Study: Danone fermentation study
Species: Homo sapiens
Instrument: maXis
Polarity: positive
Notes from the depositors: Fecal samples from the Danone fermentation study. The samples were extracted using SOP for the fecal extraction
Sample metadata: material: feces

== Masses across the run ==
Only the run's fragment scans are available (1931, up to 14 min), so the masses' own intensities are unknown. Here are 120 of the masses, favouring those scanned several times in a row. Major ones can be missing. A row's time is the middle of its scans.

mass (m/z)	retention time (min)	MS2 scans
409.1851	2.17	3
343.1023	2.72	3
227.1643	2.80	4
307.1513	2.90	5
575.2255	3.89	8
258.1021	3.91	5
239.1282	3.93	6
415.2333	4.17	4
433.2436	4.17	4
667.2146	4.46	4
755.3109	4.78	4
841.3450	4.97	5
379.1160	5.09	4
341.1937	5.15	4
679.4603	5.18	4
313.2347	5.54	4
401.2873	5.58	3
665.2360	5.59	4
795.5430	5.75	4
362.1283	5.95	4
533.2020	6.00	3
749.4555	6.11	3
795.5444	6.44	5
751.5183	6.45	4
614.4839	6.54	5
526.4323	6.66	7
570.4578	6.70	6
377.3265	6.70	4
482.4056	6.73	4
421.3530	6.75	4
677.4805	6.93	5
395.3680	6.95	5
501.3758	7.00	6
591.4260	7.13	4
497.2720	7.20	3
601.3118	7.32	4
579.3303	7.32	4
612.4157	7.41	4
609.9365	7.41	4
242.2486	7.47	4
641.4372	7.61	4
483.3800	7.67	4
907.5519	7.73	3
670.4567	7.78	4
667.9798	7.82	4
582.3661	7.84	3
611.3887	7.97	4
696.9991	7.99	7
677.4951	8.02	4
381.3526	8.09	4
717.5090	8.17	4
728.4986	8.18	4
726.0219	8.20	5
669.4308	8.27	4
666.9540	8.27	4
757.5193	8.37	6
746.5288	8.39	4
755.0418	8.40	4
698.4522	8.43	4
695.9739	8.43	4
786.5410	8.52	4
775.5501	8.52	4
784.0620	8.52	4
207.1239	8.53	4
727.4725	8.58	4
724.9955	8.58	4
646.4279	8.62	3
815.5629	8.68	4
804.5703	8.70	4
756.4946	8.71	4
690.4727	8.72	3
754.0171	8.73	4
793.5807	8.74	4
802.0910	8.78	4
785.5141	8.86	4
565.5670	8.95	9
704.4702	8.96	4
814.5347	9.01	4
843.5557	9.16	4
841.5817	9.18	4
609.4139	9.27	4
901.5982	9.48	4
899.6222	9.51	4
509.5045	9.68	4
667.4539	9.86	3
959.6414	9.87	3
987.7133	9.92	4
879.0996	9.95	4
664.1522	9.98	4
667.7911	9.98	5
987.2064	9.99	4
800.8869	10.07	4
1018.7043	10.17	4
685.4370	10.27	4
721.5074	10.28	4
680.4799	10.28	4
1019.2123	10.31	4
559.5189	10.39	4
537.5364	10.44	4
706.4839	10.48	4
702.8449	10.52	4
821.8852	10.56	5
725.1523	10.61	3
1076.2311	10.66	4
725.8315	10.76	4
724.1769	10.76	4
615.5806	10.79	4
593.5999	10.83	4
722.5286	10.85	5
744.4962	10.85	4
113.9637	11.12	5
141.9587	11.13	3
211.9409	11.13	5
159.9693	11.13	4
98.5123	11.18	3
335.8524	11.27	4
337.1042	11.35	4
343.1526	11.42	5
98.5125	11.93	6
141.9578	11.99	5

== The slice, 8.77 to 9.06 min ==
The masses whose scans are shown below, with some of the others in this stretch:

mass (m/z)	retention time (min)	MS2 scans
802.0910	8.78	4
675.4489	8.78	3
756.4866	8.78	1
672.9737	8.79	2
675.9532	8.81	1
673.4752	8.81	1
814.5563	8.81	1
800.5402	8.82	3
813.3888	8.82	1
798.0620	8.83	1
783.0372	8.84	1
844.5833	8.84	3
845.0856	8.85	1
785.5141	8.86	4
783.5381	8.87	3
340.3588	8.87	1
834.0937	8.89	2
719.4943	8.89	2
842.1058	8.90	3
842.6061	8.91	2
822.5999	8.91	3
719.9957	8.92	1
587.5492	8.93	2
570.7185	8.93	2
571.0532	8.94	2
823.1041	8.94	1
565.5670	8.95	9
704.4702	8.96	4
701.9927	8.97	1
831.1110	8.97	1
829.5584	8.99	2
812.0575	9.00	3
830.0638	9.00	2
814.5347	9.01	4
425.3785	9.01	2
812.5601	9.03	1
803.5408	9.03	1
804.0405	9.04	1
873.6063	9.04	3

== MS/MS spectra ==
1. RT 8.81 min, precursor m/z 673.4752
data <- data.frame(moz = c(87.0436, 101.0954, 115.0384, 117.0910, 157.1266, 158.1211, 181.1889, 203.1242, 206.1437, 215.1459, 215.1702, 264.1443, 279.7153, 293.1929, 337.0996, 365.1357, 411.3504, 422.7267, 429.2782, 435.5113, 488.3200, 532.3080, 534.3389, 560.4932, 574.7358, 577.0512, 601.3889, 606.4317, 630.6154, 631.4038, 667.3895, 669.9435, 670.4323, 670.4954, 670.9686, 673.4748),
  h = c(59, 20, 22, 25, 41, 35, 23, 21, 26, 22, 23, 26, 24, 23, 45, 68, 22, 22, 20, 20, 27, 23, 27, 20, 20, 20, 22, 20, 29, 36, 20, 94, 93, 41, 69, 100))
Low-mass fragments fit 117.0910 C6H13O2+, 115.0384 C5H7O3+, 87.0436 C4H7O2+. No confident formula. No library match.

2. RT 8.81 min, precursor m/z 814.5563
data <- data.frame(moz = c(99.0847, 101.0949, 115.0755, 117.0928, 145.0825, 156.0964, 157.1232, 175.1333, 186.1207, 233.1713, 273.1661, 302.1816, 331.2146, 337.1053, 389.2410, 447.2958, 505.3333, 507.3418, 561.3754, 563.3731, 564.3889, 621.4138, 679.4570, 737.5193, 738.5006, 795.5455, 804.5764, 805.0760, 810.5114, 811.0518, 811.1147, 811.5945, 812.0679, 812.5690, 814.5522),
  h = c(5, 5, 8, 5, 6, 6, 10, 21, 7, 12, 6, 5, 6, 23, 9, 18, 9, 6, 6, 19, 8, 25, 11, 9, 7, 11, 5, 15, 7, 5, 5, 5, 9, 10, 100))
Tentatively the lipid PS 36:0 (C42H82NO10P, [M+Na]+).

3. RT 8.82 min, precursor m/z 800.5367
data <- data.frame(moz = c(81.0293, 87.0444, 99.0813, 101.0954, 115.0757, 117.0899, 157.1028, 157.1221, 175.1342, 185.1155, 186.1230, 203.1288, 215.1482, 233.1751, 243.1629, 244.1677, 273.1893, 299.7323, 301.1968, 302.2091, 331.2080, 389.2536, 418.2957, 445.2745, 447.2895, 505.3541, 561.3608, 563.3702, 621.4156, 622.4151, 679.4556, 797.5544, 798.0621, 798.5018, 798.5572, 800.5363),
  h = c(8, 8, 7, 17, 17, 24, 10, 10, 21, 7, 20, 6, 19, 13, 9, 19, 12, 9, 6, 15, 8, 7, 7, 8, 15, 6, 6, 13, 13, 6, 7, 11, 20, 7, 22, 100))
Low-mass fragments fit 115.0757 C6H11O2+, 87.0444 C4H7O2+. No confident formula. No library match.

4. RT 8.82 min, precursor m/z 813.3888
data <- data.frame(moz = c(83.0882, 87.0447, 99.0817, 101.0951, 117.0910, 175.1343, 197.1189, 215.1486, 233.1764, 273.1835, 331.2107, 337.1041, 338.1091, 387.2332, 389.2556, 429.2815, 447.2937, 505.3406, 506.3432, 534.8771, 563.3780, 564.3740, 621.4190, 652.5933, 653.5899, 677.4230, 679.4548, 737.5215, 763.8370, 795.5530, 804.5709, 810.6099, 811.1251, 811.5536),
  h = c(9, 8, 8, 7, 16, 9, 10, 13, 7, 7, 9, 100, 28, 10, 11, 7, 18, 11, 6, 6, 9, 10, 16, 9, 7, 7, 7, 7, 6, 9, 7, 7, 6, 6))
Low-mass fragments fit 117.0910 C6H13O2+, 87.0447 C4H7O2+. No confident formula. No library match.

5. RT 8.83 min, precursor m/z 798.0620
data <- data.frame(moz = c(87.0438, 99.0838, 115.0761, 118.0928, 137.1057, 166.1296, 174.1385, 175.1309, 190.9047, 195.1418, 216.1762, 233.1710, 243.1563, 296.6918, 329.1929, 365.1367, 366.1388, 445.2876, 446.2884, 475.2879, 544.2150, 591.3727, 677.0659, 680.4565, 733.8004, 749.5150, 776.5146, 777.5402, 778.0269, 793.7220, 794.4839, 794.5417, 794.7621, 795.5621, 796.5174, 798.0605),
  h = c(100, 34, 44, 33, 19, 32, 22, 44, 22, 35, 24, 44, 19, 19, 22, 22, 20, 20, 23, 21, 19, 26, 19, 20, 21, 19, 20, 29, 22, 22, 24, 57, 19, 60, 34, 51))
Low-mass fragments fit 115.0761 C6H11O2+, 87.0438 C4H7O2+. No confident formula. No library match.

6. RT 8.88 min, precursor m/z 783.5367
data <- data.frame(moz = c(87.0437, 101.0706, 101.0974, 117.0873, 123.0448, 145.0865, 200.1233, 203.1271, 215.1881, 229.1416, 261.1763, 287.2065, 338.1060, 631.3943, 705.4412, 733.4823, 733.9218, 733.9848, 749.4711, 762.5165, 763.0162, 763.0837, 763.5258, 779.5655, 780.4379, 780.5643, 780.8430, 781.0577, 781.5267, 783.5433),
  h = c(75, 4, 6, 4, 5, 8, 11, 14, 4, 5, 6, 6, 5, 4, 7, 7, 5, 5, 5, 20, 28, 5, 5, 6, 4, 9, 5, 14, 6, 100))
Low-mass fragments fit 145.0865 C7H13O3+, 123.0448 C7H7O2+, 101.0706 C4H9N2O+, 87.0437 C4H7O2+. No confident formula. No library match.

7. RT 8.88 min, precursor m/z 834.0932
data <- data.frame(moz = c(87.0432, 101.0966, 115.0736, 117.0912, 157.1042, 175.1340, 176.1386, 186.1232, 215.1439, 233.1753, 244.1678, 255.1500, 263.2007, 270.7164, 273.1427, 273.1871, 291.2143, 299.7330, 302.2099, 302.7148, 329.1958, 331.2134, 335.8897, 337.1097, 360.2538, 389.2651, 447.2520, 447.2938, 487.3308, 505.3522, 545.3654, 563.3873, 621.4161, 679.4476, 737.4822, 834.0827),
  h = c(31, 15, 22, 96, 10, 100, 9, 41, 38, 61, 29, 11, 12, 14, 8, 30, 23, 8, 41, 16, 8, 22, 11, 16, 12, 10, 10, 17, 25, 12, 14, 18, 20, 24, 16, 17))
Low-mass fragments fit 117.0912 C6H13O2+, 101.0966 C6H13O+, 87.0432 C4H7O2+. No confident formula. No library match.

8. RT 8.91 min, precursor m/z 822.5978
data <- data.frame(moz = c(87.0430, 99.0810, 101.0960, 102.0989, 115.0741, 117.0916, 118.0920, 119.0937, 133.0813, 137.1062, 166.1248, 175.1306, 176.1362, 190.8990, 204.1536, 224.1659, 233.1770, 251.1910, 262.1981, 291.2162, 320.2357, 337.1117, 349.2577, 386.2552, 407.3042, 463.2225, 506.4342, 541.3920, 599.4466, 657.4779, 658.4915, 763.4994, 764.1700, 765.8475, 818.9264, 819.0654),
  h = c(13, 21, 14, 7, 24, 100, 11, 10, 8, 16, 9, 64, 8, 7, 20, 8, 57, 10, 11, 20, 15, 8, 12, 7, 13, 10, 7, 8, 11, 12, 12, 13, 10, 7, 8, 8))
Low-mass fragments fit 117.0916 C6H13O2+, 99.0810 C6H11O+, 87.0430 C4H7O2+. No confident formula. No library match.

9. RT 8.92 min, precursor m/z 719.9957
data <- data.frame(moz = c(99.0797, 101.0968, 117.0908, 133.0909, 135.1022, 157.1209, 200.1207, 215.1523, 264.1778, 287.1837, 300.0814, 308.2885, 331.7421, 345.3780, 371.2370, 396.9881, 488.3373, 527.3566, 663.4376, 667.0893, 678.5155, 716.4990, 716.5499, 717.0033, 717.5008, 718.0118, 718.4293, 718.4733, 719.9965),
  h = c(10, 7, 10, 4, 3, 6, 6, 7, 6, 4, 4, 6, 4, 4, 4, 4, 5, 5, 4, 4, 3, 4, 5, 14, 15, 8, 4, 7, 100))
Low-mass fragments fit 135.1022 C6H15O3+, 101.0968 C6H13O+. No confident formula. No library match.

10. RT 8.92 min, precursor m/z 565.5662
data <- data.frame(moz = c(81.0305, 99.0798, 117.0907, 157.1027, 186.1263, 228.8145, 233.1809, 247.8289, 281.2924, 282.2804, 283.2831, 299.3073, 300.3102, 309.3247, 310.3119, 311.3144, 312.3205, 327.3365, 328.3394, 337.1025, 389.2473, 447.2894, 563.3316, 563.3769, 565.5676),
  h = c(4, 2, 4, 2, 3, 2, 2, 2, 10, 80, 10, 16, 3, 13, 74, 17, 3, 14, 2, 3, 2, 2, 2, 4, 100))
Composition C36H73N2O2+; not identified further. This scan alone may not settle the call.

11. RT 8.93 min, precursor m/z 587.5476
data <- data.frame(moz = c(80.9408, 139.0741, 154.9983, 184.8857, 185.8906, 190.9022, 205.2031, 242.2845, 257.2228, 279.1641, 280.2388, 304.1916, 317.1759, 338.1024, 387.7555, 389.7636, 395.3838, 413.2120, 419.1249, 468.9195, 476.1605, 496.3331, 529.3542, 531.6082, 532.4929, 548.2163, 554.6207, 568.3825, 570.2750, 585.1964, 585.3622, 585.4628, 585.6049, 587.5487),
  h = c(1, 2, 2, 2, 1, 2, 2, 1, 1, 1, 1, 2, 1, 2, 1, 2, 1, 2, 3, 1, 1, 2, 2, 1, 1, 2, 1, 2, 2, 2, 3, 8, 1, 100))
Composition C36H72N2NaO2+; not identified further. This ion alone may not settle the call.

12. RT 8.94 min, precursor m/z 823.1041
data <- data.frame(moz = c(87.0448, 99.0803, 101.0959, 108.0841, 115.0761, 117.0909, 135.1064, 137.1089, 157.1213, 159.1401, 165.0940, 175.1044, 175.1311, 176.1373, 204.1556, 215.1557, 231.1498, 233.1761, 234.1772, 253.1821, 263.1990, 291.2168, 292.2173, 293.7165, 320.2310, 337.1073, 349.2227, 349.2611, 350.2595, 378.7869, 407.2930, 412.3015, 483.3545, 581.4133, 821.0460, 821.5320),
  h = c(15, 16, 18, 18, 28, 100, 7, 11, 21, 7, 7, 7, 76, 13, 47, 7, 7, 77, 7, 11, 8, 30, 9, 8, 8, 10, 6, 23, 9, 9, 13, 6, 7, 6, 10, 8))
Low-mass fragments fit 115.0761 C6H11O2+, 87.0448 C4H7O2+. No confident formula. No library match.

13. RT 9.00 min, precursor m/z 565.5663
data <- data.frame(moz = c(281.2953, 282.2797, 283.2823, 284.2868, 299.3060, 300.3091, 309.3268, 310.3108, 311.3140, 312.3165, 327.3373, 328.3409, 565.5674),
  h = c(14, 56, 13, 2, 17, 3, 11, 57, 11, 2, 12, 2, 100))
Likely N-[2-(hexadecanoylamino)ethyl]octadecanamide, CCCCCCCCCCCCCCCCCC(=O)NCCNC(=O)CCCCCCCCCCCCCCC or a close isomer (C36H72N2O2, [M+H]+). (p = 0.73). Likely class: Fatty Acyls.
Annotated peaks: 565.5674: C36H73N2O2+ (precursor); 327.3373: C20H43N2O+; 310.3108: C20H40NO+; 309.3268: C20H41N2+; 299.3060: C18H39N2O+; 282.2797: C18H36NO+; 281.2953: C18H37N2+

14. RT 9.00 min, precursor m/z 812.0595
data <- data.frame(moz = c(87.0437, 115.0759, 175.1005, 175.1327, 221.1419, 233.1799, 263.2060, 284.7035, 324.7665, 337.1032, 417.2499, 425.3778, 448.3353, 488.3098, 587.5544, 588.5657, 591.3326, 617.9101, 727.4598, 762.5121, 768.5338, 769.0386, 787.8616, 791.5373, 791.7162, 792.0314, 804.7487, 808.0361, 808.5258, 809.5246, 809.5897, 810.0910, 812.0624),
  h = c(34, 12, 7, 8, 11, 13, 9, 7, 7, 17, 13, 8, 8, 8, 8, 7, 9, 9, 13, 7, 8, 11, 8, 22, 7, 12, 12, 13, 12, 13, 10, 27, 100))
Low-mass fragments fit 115.0759 C6H11O2+, 87.0437 C4H7O2+. No confident formula. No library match.

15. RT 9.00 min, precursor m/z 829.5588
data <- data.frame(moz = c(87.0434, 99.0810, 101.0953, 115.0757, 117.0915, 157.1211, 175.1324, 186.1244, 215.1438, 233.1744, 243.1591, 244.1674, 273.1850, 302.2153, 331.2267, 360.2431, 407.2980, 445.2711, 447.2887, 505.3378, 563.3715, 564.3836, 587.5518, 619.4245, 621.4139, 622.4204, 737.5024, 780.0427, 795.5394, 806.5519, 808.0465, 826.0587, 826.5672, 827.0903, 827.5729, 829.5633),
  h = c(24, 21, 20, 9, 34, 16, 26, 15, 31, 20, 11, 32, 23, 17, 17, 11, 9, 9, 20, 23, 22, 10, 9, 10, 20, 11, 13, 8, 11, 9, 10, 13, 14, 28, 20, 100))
Low-mass fragments fit 117.0915 C6H13O2+, 115.0757 C6H11O2+, 99.0810 C6H11O+, 87.0434 C4H7O2+. No confident formula. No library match.

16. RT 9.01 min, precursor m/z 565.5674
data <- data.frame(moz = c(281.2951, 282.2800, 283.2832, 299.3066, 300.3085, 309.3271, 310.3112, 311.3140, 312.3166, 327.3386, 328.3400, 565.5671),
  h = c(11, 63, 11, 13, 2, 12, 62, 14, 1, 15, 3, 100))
Likely N-[2-(hexadecanoylamino)ethyl]octadecanamide, CCCCCCCCCCCCCCCCCC(=O)NCCNC(=O)CCCCCCCCCCCCCCC or a close isomer (C36H72N2O2, [M+H]+). (p = 0.73). Likely class: Fatty Acyls.
Annotated peaks: 565.5671: C36H73N2O2+ (precursor); 310.3112: C20H40NO+; 309.3271: C20H41N2+; 299.3066: C18H39N2O+; 282.2800: C18H36NO+; 281.2951: C18H37N2+

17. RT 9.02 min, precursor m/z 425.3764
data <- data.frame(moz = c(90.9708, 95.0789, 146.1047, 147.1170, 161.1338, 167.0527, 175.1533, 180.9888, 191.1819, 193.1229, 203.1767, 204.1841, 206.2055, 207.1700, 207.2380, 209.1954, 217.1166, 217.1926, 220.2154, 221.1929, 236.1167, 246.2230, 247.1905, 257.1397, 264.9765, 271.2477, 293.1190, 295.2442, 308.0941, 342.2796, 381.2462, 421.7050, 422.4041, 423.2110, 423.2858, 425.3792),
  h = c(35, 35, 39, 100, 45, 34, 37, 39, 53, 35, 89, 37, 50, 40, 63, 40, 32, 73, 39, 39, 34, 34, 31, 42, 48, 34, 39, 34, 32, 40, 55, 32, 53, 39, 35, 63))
Ion formula probably C30H49O+. This scan alone may not settle the call. Much of the strong signal is not assigned to this ion.

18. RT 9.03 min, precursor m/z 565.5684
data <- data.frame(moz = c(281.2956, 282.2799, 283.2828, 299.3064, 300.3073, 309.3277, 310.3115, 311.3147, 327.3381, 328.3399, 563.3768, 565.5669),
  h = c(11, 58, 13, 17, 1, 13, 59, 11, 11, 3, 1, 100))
Likely N-[2-(hexadecanoylamino)ethyl]octadecanamide, CCCCCCCCCCCCCCCCCC(=O)NCCNC(=O)CCCCCCCCCCCCCCC or a close isomer (C36H72N2O2, [M+H]+). (p = 0.73). Likely class: Fatty Acyls.
Annotated peaks: 565.5669: C36H73N2O2+ (precursor); 327.3381: C20H43N2O+; 310.3115: C20H40NO+; 309.3277: C20H41N2+; 299.3064: C18H39N2O+; 282.2799: C18H36NO+; 281.2956: C18H37N2+

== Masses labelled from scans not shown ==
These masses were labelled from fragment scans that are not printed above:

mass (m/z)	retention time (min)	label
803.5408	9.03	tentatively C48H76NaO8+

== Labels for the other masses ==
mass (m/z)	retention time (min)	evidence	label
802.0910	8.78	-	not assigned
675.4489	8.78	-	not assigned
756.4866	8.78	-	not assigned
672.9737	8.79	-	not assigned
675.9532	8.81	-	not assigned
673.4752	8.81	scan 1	not assigned
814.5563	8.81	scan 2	tentatively PS 36:0, C42H82NO10P [M+Na]+
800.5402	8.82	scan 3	not assigned
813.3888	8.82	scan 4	not assigned
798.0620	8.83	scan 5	not assigned
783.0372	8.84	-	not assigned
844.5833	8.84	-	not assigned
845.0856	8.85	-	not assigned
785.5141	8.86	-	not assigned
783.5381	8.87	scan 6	not assigned
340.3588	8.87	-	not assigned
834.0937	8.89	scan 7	not assigned
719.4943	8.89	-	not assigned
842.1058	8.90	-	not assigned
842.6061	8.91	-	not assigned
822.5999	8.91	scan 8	not assigned
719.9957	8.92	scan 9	not assigned
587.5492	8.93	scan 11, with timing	probably [M+Na]+ of the molecule that gives 565.5670 (likely N-[2-(hexadecanoylamino)ethyl]octadecanamide or an isomer), usually a lab contaminant
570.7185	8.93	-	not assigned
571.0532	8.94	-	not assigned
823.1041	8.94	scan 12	not assigned
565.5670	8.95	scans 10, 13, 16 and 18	likely N-[2-(hexadecanoylamino)ethyl]octadecanamide or an isomer, C36H72N2O2 [M+H]+, usually a lab contaminant
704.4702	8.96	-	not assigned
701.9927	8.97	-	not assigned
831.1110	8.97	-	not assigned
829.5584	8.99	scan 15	not assigned
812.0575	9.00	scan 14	not assigned
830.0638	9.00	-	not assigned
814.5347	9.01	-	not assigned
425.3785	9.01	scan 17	tentatively C30H49O+ (the spectrum may be mixed)
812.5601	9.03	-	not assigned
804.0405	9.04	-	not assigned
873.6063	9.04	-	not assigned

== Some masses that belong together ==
- At 8.95 min, 2 masses probably come from one molecule, likely N-[2-(hexadecanoylamino)ethyl]octadecanamide or an isomer (C36H72N2O2), usually a lab contaminant: 565.5670 [M+H]+ and 587.5492 [M+Na]+.